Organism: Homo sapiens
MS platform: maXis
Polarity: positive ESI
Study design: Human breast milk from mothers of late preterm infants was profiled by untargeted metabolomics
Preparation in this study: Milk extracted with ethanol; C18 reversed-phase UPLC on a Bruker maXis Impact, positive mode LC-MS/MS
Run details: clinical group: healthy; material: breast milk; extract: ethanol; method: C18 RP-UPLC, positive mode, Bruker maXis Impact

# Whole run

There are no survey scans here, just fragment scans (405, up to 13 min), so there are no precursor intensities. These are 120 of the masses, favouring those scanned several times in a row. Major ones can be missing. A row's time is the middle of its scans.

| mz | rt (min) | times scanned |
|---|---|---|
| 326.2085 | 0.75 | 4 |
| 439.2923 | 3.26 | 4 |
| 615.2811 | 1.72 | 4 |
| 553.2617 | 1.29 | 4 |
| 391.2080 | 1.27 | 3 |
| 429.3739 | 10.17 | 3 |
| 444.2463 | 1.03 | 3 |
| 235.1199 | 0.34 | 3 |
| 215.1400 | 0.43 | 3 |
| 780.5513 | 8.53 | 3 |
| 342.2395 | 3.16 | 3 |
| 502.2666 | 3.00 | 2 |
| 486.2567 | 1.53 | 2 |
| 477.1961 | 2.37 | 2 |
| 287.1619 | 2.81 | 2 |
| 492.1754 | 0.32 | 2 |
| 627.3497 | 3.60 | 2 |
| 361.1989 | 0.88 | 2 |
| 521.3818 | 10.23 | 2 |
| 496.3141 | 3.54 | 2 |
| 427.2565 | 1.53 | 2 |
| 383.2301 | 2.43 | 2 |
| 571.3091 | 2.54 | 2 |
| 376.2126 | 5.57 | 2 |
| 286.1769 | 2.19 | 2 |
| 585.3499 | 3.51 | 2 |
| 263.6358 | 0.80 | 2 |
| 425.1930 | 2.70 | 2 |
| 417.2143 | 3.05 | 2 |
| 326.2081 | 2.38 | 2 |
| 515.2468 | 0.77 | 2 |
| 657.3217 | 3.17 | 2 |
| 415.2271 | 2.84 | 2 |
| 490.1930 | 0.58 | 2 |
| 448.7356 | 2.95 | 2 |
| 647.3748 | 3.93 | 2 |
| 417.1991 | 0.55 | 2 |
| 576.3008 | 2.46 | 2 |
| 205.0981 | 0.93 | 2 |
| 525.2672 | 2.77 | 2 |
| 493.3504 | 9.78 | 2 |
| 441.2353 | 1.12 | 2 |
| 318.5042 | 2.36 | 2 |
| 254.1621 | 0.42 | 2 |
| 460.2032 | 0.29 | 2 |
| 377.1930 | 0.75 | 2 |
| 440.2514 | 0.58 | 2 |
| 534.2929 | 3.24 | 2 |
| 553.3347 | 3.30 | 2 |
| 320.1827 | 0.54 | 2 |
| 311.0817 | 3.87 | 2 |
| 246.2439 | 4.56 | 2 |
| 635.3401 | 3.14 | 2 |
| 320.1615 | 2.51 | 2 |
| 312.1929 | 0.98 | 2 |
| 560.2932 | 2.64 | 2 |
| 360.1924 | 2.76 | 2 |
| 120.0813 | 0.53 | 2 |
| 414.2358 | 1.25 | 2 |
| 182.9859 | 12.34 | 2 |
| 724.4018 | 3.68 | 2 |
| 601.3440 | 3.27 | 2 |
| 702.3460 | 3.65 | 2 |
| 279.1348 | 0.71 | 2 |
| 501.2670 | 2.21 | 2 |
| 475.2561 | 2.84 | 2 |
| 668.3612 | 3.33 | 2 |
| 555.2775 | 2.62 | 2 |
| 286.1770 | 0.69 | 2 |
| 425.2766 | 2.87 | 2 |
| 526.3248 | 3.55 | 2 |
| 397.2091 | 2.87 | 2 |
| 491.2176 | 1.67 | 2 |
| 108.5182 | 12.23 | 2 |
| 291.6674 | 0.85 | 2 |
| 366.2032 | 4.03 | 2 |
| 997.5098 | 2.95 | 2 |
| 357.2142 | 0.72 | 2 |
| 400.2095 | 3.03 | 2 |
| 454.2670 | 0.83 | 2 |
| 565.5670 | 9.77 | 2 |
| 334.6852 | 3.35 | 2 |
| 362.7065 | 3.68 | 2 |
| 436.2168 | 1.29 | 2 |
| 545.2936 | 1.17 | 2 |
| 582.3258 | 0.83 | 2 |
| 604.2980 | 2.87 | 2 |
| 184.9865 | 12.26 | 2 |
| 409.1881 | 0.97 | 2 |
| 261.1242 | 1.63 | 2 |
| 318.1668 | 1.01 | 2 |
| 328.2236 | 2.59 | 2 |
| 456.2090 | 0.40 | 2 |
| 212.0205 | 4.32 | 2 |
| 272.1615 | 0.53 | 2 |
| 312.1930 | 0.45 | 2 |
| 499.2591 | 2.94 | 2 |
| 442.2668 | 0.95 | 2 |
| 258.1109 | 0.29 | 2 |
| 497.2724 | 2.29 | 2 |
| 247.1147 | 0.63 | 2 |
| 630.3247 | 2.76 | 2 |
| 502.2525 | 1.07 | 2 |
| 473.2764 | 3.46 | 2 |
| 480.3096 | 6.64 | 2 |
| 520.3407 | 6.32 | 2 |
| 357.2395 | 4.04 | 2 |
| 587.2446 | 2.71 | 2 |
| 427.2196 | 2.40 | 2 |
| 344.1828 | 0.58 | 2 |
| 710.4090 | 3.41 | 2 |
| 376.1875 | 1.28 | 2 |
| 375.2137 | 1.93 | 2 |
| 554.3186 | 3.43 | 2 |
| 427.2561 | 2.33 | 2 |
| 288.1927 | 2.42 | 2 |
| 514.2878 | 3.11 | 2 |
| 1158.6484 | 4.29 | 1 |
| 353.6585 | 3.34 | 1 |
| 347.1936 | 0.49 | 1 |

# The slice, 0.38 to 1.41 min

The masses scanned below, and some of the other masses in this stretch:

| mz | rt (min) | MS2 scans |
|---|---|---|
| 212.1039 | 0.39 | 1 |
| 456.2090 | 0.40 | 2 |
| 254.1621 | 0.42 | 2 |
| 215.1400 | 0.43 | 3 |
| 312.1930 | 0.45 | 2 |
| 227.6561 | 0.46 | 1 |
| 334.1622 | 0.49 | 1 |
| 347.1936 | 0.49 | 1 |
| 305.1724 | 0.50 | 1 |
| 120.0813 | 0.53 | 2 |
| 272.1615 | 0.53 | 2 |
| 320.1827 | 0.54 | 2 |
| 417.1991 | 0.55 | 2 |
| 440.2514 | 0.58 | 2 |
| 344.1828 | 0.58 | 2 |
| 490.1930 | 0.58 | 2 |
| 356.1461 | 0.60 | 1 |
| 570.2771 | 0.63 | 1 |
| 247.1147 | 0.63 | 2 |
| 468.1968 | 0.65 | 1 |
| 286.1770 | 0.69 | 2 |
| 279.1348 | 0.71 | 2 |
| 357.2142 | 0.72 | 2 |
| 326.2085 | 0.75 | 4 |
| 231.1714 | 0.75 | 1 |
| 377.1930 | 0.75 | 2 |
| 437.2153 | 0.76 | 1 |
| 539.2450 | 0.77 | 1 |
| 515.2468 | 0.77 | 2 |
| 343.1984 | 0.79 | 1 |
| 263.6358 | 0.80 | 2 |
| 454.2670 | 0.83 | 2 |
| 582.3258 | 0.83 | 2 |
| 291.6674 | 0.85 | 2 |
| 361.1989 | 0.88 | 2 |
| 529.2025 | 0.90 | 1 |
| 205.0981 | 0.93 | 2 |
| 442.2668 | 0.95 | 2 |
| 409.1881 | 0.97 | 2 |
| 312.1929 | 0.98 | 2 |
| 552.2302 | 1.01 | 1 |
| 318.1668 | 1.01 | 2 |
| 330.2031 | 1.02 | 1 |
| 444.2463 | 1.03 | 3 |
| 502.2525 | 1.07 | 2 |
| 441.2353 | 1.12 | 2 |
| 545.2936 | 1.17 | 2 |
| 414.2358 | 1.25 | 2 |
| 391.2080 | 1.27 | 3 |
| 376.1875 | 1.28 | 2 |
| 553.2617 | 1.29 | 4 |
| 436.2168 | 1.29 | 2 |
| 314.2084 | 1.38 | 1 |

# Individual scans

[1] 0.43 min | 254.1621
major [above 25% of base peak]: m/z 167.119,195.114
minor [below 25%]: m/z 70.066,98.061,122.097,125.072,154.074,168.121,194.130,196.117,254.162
Tentatively Verpacamide A, NC(N)=NCCCC1NC(=O)C2CCCN2C1=O or a related isomer (C11H19N5O2, [M+H]+). Class: Carboxylic acids and derivatives.
Peaks: 98.061 C5H8NO+; 125.072 C6H9N2O+; 167.119 C9H15N2O+; 194.130 C10H16N3O+; 195.114 C10H15N2O2+; 254.162 precursor

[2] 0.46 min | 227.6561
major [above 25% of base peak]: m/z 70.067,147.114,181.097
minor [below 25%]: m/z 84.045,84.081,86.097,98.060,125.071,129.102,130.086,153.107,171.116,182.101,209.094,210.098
No confident formula. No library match.

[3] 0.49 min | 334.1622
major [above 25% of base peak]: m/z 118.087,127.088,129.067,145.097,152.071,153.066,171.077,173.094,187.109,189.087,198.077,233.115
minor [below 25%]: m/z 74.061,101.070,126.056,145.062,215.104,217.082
Tentatively Thr-Asp-Val, CC(C)C(NC(=O)C(CC(=O)O)NC(=O)C(N)C(C)O)C(=O)O or a related isomer (C13H23N3O7, [M+H]+).
Peaks: 74.061 C3H8NO+; 101.070 C4H9N2O+; 118.087 C5H12NO2+; 126.056 C6H8NO2+; 127.088 C6H11N2O+; 129.067 C5H9N2O2+; 145.062 C5H9N2O3+; 145.097 C6H13N2O2+; 152.071 C8H10NO2+; 153.066 C7H9N2O2+; 171.077 C7H11N2O3+; 173.094 C7H13N2O3+; 187.109 C8H15N2O3+; 189.087 C7H13N2O4+; 198.077 C9H12NO4+; 215.104 C9H15N2O4+; 217.082 C8H13N2O5+; 233.115 C9H17N2O5+

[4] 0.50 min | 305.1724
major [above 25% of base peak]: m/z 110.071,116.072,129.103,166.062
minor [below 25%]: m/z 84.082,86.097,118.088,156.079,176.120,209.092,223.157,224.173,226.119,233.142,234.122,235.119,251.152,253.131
Fragments with one fitting formula: 110.071 C5H8N3+, 86.097 C5H12N+, 84.082 C5H10N+. Possible markers: 110.071 (histidine immonium), 84.082 (lysine or pipecolate immonium). No confident formula. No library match.

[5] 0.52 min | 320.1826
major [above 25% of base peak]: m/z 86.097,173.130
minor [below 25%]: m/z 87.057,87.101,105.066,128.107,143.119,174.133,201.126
C13H26N3O6+; most likely C13H25N3O6 as [M+H]+. No structure assigned. Class: Polypeptides.
Peaks: 86.097 C5H12N+; 128.107 C7H14NO+; 173.130 C8H17N2O2+

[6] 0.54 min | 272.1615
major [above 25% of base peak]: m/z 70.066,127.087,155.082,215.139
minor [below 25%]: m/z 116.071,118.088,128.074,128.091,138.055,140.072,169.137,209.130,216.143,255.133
Tentatively Gly-Pro-Val, CC(C)C(NC(=O)C1CCCN1C(=O)CN)C(=O)O or a related isomer (C12H21N3O4, [M+H]+). Class: Polypeptides.
Peaks: 70.066 C4H8N+; 127.087 C6H11N2O+; 155.082 C7H11N2O2+; 209.130 C11H17N2O2+; 215.139 C10H19N2O3+

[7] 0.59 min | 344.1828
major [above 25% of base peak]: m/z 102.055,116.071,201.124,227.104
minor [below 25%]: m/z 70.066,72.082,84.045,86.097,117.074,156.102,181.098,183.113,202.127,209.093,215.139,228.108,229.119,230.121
Tentatively Glu-Val-Pro, CC(C)C(NC(=O)C(N)CCC(=O)O)C(=O)N1CCCC1C(=O)O or a related isomer (C15H25N3O6, [M+H]+).
Peaks: 70.066 C4H8N+; 72.082 C4H10N+; 84.045 C4H6NO+; 102.055 C4H8NO2+; 116.071 C5H10NO2+; 156.102 C8H14NO2+; 181.098 C9H13N2O2+; 201.124 C9H17N2O3+; 209.093 C10H13N2O3+; 215.139 C10H19N2O3+; 227.104 C10H15N2O4+; 229.119 C10H17N2O4+

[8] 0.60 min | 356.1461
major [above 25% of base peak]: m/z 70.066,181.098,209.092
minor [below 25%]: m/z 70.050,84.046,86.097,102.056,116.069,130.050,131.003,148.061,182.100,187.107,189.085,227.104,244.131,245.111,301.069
C15H22N3O7+; most likely C15H21N3O7 as [M+H]+. No structure assigned. Class: Polypeptides.
Peaks: 70.066 C4H8N+; 84.046 C4H6NO+; 102.056 C4H8NO2+; 130.050 C5H8NO3+; 148.061 C5H10NO4+; 181.098 C9H13N2O2+; 209.092 C10H13N2O3+; 227.104 C10H15N2O4+
Ranked candidates: O=C(O)CCC(NC(=O)C1CCCN1C(=O)C1CCC(=O)N1)C(=O)O as [M+H]+ (in silico): 0.18; Glu-Pro-Glu, NC(CCC(=O)O)C(=O)N1CCCC1C(=O)NC(CCC(=O)O)C(=O)O as [M+H-H2O]+: 0.04; not listed: 0.78

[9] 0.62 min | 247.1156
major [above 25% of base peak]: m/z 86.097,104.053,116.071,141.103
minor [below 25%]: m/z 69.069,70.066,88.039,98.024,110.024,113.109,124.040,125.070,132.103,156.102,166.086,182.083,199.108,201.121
Fragments with one fitting formula: 116.071 C5H10NO2+, 110.024 C5H4NO2+, 98.024 C4H4NO2+, 88.039 C3H6NO2+, 86.097 C5H12N+. Possible markers: 86.097 (leucine or isoleucine immonium). No confident formula. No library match.

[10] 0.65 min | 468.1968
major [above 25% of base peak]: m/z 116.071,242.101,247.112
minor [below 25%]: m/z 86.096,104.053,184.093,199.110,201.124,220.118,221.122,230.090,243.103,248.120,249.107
Tentative formulas, best first: C25H30N3O4S+ 0.50. The first would be C25H29N3O4S as [M+H]+. If C25H30N3O4S+: assigned ions: 249.107 C13H17N2OS+, 248.120 C16H14N3+, 242.101 C15H16NS+, 220.118 C13H18NS+, 201.124 C9H17N2O3+, 199.110 C9H15N2O3+, 116.071 C5H10NO2+, 104.053 C4H10NS+. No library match.

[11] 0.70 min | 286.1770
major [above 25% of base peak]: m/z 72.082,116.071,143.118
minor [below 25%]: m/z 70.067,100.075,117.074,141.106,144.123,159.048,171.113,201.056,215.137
Tentatively Ala-Val-Pro, CC(N)C(=O)NC(C(=O)N1CCCC1C(=O)O)C(C)C or a related isomer (C13H23N3O4, [M+H]+). Class: Carboxylic acids and derivatives.
Peaks: 72.082 C4H10N+; 116.071 C5H10NO2+; 143.118 C7H15N2O+; 171.113 C8H15N2O2+
Ranked candidates for C13H23N3O4 [M+H]+: Ala-Val-Pro, CC(N)C(=O)NC(C(=O)N1CCCC1C(=O)O)C(C)C: 0.43; Val-Ala-Pro, CC(NC(=O)C(N)C(C)C)C(=O)N1CCCC1C(=O)O: 0.04; CC(C)CC(N)C(=O)NCC(=O)N1CCCC1C(=O)O: 0.04; not listed: 0.49

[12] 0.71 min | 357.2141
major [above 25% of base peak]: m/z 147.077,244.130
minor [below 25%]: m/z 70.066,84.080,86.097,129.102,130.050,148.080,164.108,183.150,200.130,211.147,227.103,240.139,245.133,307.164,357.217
Tentatively Ile-Pro-Gln, CCC(C)C(N)C(=O)N1CCCC1C(=O)NC(CCC(N)=O)C(=O)O or a related isomer (C16H28N4O5, [M+H]+).
Peaks: 70.066 C4H8N+; 129.102 C6H13N2O+; 130.050 C5H8NO3+; 147.077 C5H11N2O3+; 183.150 C10H19N2O+; 200.130 C10H18NO3+; 227.103 C10H15N2O4+; 244.130 C10H18N3O4+; 357.217 precursor
Ranked candidates for C16H28N4O5 [M+H]+: Ile-Pro-Gln, CCC(C)C(N)C(=O)N1CCCC1C(=O)NC(CCC(N)=O)C(=O)O: 0.38; Leu-Pro-Gln, CC(C)CC(N)C(=O)N1CCCC1C(=O)NC(CCC(N)=O)C(=O)O: 0.20; not listed: 0.42

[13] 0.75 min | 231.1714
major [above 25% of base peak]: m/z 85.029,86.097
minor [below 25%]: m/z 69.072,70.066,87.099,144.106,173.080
C11H23N2O3+; most likely C11H22N2O3 as [M+H]+. No structure assigned.
Peaks: 70.066 C4H8N+; 85.029 C4H5O2+; 86.097 C5H12N+
Ranked candidates for C11H22N2O3 [M+H]+: H-Ile-Val-OH, CCC(C)C(N)C(=O)NC(C(=O)O)C(C)C: 0.11; Leucylvaline, CC(C)CC(N)C(=O)NC(C(=O)O)C(C)C: 0.05; not listed: 0.84

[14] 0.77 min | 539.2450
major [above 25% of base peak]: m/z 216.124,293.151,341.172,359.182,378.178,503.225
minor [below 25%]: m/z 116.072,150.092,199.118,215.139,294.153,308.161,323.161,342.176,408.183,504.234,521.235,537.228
C22H39N2O13+; most likely C22H38N2O13 as [M+H]+. No structure assigned.
Peaks: 116.072 C5H10NO2+; 150.092 C9H12NO+; 215.139 C10H19N2O3+; 216.124 C10H18NO4+; 293.151 C15H21N2O4+; 341.172 C16H25N2O6+; 359.182 C16H27N2O7+; 378.178 C16H28NO9+; 503.225 C22H35N2O11+; 521.235 C22H37N2O12+

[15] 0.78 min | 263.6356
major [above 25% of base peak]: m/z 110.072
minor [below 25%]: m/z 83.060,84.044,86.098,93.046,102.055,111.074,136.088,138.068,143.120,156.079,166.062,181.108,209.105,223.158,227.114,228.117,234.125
No confident formula. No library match.

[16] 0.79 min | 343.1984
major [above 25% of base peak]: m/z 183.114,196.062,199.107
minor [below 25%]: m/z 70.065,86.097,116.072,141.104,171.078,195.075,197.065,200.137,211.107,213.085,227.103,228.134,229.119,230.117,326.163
Tentatively Leu-Asn-Pro, CC(C)CC(N)C(=O)NC(CC(N)=O)C(=O)N1CCCC1C(=O)O or a related isomer (C15H26N4O5, [M+H]+).
Peaks: 70.065 C4H8N+; 86.097 C5H12N+; 116.072 C5H10NO2+; 141.104 C7H13N2O+; 171.078 C7H11N2O3+; 183.114 C9H15N2O2+; 196.062 C9H10NO4+; 199.107 C9H15N2O3+; 227.103 C10H15N2O4+; 229.119 C10H17N2O4+
Ranked candidates for C15H26N4O5 [M+H]+: Leu-Asn-Pro, CC(C)CC(N)C(=O)NC(CC(N)=O)C(=O)N1CCCC1C(=O)O: 0.15; Ile-Asn-Pro, CCC(C)C(N)C(=O)NC(CC(N)=O)C(=O)N1CCCC1C(=O)O: 0.07; not listed: 0.78

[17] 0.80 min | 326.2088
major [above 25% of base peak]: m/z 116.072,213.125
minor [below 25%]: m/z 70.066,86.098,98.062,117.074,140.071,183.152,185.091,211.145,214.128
Tentatively Ile-Pro-Pro, CCC(C)C(N)C(=O)N1CCCC1C(=O)N1CCCC1C(=O)O or a related isomer (C16H27N3O4, [M+H]+). Class: Polypeptides.
Peaks: 70.066 C4H8N+; 116.072 C5H10NO2+; 140.071 C7H10NO2+; 211.145 C11H19N2O2+; 213.125 C10H17N2O3+
Ranked candidates for C16H27N3O4 [M+H]+: Ile-Pro-Pro, CCC(C)C(N)C(=O)N1CCCC1C(=O)N1CCCC1C(=O)O: 0.34; Leu-Pro-Pro, CC(C)CC(N)C(=O)N1CCCC1C(=O)N1CCCC1C(=O)O: 0.30; not listed: 0.36

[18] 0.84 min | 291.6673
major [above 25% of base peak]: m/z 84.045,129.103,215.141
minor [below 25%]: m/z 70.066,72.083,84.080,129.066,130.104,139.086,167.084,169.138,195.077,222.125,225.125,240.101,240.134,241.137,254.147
Fragments with one fitting formula: 84.045 C4H6NO+, 70.066 C4H8N+. Possible markers: 84.045 (glutamate or glutamine fragment). No confident formula. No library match.

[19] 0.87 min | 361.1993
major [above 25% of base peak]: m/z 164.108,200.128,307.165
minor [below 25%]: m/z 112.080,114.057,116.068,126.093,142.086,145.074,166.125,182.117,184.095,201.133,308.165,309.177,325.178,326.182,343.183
Losses from the precursor: 2 H2O to 325.178. Fragments with one fitting formula: 126.093 C7H12NO+. No confident formula. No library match.

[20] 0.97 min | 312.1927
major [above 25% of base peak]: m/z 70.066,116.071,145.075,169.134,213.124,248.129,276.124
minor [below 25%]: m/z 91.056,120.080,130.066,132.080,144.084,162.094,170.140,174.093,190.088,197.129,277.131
Likely Val-pro-pro, CC(C)C(N)C(=O)N1CCCC1C(=O)N1CCCC1C(=O)O or a close isomer (C15H25N3O4, [M+H]+).
Peaks: 70.066 C4H8N+; 116.071 C5H10NO2+; 130.066 C9H8N+; 169.134 C9H17N2O+; 197.129 C10H17N2O2+; 213.124 C10H17N2O3+; 248.129 C14H18NO3+
Ranked candidates for C15H25N3O4 [M+H]+: Val-pro-pro, CC(C)C(N)C(=O)N1CCCC1C(=O)N1CCCC1C(=O)O: 0.46; Pro-Val-Pro, CC(C)C(NC(=O)C1CCCN1)C(=O)N1CCCC1C(=O)O: 0.17; not listed: 0.37

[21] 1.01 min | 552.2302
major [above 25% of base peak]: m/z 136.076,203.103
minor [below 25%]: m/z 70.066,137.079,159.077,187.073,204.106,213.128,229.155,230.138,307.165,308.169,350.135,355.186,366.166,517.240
Tentatively CC(NC(=O)C(N)CC(=O)O)C(=O)NC(Cc1ccc(O)cc1)C(=O)N1CCCC1C(=O)NC(CO)C(=O)O or a related isomer (C24H33N5O10, [M+H]+). Class: Polypeptides.
Peaks: 70.066 C4H8N+; 136.076 C8H10NO+; 159.077 C6H11N2O3+; 187.073 C7H11N2O4+; 203.103 C8H15N2O4+; 366.166 C17H24N3O6+
Ranked candidates for C24H33N5O10 [M+H]+: CC(NC(=O)C(N)CC(=O)O)C(=O)NC(Cc1ccc(O)cc1)C(=O)N1CCCC1C(=O)NC(CO)C(=O)O: 0.15; not listed: 0.85

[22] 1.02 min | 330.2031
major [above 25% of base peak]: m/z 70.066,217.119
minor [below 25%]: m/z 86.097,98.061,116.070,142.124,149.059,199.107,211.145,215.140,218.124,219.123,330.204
Tentatively Ile-Pro-Thr, CCC(C)C(N)C(=O)N1CCCC1C(=O)NC(C(=O)O)C(C)O or a related isomer (C15H27N3O5, [M+H]+).
Peaks: 70.066 C4H8N+; 86.097 C5H12N+; 116.070 C5H10NO2+; 217.119 C9H17N2O4+; 330.204 precursor
Ranked candidates for C15H27N3O5 [M+H]+: Ile-Pro-Thr, CCC(C)C(N)C(=O)N1CCCC1C(=O)NC(C(=O)O)C(C)O: 0.17; Leu-Pro-Thr, CC(C)CC(N)C(=O)N1CCCC1C(=O)NC(C(=O)O)C(C)O: 0.04; not listed: 0.79

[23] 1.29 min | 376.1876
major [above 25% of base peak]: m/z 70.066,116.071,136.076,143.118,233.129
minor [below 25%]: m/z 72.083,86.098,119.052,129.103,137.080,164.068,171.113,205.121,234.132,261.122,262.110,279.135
Tentatively Pro-Tyr-Pro, O=C(NC(Cc1ccc(O)cc1)C(=O)N1CCCC1C(=O)O)C1CCCN1 or a related isomer (C19H25N3O5, [M+H]+).
Peaks: 70.066 C4H8N+; 86.098 C5H12N+; 116.071 C5H10NO2+; 136.076 C8H10NO+; 143.118 C7H15N2O+; 233.129 C13H17N2O2+; 279.135 C14H19N2O4+

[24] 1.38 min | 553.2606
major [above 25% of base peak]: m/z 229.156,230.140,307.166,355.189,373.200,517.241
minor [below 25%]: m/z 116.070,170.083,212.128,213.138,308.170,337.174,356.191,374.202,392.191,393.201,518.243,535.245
Tentative composition C23H41N2O13+.
Peaks: 116.070 C5H10NO2+; 170.083 C8H12NO3+; 212.128 C11H18NO3+; 213.138 C14H17N2+; 229.156 C11H21N2O3+; 230.140 C11H20NO4+; 355.189 C17H27N2O6+; 373.200 C17H29N2O7+; 392.191 C17H30NO9+; 517.241 C23H37N2O11+

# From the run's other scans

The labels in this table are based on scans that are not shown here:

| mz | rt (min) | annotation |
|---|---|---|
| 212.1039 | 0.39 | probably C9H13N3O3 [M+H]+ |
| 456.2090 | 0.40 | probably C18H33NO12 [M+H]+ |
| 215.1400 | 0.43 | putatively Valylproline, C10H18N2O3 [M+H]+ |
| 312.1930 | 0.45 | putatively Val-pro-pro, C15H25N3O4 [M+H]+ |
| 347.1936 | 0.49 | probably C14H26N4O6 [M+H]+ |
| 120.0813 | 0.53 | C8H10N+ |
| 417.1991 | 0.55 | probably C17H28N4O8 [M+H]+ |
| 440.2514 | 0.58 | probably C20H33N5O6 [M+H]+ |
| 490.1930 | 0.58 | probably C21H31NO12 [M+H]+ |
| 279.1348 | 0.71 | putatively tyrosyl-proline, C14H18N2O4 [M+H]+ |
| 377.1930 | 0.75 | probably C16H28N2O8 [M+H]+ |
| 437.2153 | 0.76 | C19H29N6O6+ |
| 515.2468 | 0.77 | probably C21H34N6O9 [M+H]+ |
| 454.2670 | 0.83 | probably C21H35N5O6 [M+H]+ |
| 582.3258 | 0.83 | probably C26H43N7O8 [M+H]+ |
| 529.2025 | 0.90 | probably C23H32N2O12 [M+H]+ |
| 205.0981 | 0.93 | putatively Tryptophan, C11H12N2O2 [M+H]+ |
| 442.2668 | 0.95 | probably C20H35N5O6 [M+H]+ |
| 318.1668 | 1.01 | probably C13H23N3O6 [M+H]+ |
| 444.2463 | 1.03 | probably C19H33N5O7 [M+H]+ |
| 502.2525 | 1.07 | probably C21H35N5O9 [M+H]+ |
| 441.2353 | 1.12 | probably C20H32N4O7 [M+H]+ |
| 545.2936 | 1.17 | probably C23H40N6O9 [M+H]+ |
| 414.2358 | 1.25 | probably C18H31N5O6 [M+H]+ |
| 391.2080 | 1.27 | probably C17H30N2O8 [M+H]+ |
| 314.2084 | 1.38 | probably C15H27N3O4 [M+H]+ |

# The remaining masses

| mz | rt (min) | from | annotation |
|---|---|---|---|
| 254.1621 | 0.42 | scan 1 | tentatively Verpacamide A or an isomer, C11H19N5O2 [M+H]+ |
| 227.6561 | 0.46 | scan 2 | no label |
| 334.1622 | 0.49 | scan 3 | tentatively Thr-Asp-Val or an isomer, C13H23N3O7 [M+H]+ |
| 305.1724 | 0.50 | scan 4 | no label |
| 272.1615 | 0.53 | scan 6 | tentatively Gly-Pro-Val or an isomer, C12H21N3O4 [M+H]+ |
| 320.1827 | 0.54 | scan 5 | probably C13H25N3O6 [M+H]+ |
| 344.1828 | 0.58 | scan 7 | tentatively Glu-Val-Pro or an isomer, C15H25N3O6 [M+H]+ |
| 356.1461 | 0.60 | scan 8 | probably C15H21N3O7 [M+H]+ |
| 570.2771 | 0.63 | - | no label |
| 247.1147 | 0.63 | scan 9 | no label |
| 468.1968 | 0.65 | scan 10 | no label |
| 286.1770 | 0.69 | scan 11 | tentatively Ala-Val-Pro or an isomer, C13H23N3O4 [M+H]+ |
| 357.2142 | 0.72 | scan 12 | tentatively Ile-Pro-Gln or an isomer, C16H28N4O5 [M+H]+ |
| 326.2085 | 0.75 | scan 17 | tentatively Ile-Pro-Pro or an isomer, C16H27N3O4 [M+H]+ |
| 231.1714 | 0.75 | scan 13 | probably C11H22N2O3 [M+H]+ |
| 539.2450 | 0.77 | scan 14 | probably C22H38N2O13 [M+H]+ |
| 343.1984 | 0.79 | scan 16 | tentatively Leu-Asn-Pro or an isomer, C15H26N4O5 [M+H]+ |
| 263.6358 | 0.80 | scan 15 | no label |
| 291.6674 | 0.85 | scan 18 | no label |
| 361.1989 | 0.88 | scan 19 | no label |
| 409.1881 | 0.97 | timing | probably [2M+H]+ of the molecule that gives 205.0981 (putatively Tryptophan) |
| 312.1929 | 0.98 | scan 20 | likely Val-pro-pro or an isomer, C15H25N3O4 [M+H]+ |
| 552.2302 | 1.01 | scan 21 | tentatively CC(NC(=O)C(N)CC(=O)O)C(=O)NC(Cc1ccc(O)cc1)C(=O)N1CCCC1C(=O)NC(CO)C(=O)O or an isomer, C24H33N5O10 [M+H]+ |
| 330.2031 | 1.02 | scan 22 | tentatively Ile-Pro-Thr or an isomer, C15H27N3O5 [M+H]+ |
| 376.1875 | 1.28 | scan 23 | tentatively Pro-Tyr-Pro or an isomer, C19H25N3O5 [M+H]+ |
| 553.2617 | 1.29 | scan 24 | tentatively C23H41N2O13+ |
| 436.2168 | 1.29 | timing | probably [M+Na]+ of the molecule that gives 414.2358 (C18H31N5O6) |

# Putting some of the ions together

- At 0.93 min, 2 masses probably come from one molecule, putatively Tryptophan (C11H12N2O2): 205.0981 [M+H]+ and 409.1881 [2M+H]+.
- At 1.25 min, 2 masses probably come from one molecule, C18H31N5O6: 414.2358 [M+H]+ and 436.2168 [M+Na]+.